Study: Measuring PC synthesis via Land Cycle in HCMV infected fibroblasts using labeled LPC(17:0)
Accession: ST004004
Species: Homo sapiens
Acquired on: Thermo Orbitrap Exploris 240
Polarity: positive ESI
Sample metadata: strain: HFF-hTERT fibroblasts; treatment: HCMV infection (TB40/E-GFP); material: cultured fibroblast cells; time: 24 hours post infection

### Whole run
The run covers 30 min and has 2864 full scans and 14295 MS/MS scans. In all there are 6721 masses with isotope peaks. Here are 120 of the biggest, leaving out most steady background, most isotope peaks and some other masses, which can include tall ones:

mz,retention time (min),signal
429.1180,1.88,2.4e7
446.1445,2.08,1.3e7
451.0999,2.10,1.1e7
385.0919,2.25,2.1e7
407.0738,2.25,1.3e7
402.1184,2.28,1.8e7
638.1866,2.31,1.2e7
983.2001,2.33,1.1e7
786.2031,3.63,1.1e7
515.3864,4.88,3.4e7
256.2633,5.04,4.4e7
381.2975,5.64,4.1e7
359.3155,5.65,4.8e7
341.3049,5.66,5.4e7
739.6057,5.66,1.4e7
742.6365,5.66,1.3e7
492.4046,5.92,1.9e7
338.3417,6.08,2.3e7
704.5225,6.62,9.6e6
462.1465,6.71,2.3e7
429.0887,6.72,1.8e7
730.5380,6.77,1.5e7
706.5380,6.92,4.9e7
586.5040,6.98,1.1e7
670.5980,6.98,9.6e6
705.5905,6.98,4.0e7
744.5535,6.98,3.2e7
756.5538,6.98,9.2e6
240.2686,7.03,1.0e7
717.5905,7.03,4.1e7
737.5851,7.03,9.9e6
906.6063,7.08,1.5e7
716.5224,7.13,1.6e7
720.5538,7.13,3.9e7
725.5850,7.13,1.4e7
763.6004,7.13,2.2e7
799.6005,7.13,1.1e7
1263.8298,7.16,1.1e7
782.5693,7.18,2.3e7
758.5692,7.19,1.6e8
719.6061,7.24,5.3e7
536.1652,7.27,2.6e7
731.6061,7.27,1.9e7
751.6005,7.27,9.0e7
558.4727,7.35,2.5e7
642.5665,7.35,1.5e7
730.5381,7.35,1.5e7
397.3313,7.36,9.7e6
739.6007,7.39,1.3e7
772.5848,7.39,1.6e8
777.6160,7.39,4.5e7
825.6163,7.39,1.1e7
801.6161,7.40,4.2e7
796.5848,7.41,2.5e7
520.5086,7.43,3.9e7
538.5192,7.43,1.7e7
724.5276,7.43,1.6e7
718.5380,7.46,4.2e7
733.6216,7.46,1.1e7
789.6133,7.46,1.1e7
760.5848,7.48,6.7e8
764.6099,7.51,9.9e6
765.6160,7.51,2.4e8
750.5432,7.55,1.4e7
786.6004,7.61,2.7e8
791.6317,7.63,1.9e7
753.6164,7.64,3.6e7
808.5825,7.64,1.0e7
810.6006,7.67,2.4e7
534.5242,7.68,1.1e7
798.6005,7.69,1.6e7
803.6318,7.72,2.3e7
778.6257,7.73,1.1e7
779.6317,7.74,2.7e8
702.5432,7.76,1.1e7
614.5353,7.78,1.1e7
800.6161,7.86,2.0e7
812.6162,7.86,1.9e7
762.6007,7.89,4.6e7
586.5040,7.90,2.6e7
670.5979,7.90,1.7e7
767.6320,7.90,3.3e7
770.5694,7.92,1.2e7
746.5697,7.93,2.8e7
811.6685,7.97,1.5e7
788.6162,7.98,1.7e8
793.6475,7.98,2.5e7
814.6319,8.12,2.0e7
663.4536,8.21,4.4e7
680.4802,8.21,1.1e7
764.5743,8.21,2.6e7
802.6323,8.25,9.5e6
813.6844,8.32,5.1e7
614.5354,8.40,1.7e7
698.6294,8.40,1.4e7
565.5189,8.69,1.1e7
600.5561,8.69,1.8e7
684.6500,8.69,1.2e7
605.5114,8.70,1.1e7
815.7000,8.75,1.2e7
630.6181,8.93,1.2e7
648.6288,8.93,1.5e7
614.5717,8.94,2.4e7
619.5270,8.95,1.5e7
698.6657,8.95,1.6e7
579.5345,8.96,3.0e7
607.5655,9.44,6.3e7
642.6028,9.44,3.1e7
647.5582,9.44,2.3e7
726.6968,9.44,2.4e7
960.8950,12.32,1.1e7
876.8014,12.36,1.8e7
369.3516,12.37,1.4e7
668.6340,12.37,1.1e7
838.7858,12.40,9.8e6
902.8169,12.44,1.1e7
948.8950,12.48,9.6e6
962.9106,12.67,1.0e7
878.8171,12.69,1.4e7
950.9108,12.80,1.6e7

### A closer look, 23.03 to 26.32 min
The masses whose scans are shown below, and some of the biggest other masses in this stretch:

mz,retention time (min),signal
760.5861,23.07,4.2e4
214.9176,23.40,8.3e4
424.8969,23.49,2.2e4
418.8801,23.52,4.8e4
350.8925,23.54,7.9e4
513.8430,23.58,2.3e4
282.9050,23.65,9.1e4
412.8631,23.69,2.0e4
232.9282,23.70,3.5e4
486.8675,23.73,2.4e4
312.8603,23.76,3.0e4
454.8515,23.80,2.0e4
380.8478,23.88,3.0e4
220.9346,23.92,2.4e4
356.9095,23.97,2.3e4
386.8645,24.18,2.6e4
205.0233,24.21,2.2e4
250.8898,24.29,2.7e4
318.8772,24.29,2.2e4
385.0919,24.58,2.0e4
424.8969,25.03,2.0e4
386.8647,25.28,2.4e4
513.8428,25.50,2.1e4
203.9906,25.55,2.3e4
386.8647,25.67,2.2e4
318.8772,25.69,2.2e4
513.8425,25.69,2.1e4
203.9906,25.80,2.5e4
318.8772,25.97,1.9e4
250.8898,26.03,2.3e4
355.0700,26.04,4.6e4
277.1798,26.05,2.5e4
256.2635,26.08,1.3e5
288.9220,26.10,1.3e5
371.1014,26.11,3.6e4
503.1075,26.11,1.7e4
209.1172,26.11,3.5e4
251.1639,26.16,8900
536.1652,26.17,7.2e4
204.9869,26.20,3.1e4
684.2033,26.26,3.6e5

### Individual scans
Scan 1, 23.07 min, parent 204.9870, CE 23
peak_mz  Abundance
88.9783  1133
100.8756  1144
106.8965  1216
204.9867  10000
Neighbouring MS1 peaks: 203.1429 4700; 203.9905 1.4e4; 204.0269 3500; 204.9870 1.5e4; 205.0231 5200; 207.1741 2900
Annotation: Likely inorganic or metal-containing ion. This scan alone may not settle the call.

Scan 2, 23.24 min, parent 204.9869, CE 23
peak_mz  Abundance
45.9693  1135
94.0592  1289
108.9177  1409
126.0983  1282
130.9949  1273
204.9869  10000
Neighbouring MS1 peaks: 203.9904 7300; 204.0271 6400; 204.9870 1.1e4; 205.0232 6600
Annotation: Likely inorganic or metal-containing ion. This scan alone may not settle the call.

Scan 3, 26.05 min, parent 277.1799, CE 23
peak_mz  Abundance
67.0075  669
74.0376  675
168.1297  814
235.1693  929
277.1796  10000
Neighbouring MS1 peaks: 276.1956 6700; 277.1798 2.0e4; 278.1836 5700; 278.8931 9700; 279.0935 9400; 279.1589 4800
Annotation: Ion formula probably C17H25O3+.

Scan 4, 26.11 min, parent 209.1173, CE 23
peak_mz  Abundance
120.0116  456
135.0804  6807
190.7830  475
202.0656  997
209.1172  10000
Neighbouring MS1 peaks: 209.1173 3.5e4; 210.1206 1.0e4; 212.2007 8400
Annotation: Ion C12H17O3+, likely [M+H]+ of C12H16O3; structure open.
Structure candidates for C12H16O3 [M+H]+, most likely first:
- ethyl 2-(4-methoxyphenyl)propanoate, CCOC(=O)C(C)c1ccc(OC)cc1, p=10%
- not listed, p=90%
Assigned peaks:
- 135.0804 = C9H11O+ (loss of C3H6O2)
- 209.1172 = precursor

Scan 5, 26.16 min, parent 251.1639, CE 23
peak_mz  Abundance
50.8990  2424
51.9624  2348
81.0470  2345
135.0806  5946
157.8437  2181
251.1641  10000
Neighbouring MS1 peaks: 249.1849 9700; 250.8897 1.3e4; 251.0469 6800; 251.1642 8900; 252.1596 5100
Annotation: Ion formula probably C15H23O3+. The spectrum may be mixed.

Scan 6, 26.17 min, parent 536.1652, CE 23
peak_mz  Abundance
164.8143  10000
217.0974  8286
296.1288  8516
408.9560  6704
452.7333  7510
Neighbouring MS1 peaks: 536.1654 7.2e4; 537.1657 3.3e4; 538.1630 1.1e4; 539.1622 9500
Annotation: Likely siloxane background ion. This scan alone may not settle the call.

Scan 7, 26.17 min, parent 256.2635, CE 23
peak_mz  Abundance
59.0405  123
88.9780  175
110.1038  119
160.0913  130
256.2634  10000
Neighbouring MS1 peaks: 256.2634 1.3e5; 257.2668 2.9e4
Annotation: Ion formula probably C16H34NO+.

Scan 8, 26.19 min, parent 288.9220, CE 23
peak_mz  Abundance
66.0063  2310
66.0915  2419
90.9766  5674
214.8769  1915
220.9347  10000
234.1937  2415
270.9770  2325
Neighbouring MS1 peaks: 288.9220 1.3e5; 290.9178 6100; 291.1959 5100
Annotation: Likely inorganic or metal-containing ion.

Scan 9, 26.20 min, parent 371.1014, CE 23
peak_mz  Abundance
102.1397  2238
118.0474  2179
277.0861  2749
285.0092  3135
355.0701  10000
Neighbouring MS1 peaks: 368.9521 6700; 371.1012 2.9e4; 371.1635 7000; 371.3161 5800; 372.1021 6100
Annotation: Likely siloxane background ion. This scan alone may not settle the call.

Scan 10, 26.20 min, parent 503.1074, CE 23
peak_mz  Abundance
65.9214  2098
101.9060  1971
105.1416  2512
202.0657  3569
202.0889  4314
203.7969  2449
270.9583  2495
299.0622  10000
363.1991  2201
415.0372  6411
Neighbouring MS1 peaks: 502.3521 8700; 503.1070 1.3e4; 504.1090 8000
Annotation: Likely siloxane background ion. This scan alone may not settle the call.

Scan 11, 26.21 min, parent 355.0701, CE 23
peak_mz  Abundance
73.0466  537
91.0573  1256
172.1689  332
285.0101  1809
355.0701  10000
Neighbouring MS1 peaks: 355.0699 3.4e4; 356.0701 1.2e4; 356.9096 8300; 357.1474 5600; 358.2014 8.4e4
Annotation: Likely siloxane background ion.

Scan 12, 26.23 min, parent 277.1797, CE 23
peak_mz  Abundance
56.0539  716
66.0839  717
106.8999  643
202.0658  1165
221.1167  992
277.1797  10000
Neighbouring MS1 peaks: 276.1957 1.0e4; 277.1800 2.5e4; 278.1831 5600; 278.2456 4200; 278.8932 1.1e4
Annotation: Ion formula probably C17H25O3+. This scan alone may not settle the call.

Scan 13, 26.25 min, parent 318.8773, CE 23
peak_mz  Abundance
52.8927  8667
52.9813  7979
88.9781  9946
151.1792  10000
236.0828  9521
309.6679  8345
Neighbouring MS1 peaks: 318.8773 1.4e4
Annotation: Likely inorganic or metal-containing ion.

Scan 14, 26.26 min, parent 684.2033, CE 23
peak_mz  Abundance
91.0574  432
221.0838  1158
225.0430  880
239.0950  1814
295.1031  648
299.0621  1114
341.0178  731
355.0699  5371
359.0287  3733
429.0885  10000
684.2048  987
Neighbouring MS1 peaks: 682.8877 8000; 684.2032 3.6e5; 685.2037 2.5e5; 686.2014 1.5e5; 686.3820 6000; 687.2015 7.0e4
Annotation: Likely siloxane background ion.

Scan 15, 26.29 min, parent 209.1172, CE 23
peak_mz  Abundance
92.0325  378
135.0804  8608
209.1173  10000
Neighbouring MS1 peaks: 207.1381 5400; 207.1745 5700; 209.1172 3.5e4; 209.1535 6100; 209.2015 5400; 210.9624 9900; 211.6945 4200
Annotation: Ion C12H17O3+, likely [M+H]+ of C12H16O3; structure open.
Assigned peaks:
- 135.0804 = C9H11O+ (loss of C3H6O2)
- 209.1173 = precursor

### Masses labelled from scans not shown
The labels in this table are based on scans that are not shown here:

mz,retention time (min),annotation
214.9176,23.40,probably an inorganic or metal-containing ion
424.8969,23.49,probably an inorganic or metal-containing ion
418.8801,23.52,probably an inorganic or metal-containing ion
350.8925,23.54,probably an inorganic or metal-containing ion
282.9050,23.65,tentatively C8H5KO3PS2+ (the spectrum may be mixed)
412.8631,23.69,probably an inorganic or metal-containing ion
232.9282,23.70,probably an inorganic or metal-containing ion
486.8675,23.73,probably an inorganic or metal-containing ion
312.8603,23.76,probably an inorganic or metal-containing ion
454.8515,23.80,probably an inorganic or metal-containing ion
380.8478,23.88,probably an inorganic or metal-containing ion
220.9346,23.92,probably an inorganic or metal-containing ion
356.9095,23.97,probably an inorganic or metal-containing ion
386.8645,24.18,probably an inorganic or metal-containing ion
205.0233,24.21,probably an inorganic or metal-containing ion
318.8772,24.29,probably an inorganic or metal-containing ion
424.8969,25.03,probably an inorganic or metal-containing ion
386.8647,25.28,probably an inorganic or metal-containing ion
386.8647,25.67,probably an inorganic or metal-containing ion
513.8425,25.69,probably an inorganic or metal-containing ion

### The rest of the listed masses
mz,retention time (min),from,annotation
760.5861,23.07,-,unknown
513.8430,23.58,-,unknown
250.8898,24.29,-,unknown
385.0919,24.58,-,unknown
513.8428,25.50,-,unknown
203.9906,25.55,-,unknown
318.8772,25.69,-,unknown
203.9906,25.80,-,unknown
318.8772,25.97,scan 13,probably an inorganic or metal-containing ion
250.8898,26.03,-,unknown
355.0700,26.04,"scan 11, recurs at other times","probably a siloxane background ion (perhaps background, or a peak's tail)"
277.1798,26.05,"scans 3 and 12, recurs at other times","tentatively C17H25O3+ (perhaps background, or a peak's tail)"
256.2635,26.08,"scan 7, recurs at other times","tentatively C16H34NO+ (perhaps background, or a peak's tail)"
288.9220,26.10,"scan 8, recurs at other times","probably an inorganic or metal-containing ion (perhaps background, or a peak's tail)"
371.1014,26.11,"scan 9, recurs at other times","probably a siloxane background ion (perhaps background, or a peak's tail)"
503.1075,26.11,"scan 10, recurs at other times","probably a siloxane background ion (perhaps background, or a peak's tail)"
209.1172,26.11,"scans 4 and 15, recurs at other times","probably C12H16O3 [M+H]+ (perhaps background, or a peak's tail)"
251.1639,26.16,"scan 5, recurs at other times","tentatively C15H23O3+ (the spectrum may be mixed) (perhaps background, or a peak's tail)"
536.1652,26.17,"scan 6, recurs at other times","probably a siloxane background ion (perhaps background, or a peak's tail)"
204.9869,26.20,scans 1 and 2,probably an inorganic or metal-containing ion
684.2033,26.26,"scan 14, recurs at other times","probably a siloxane background ion (perhaps background, or a peak's tail)"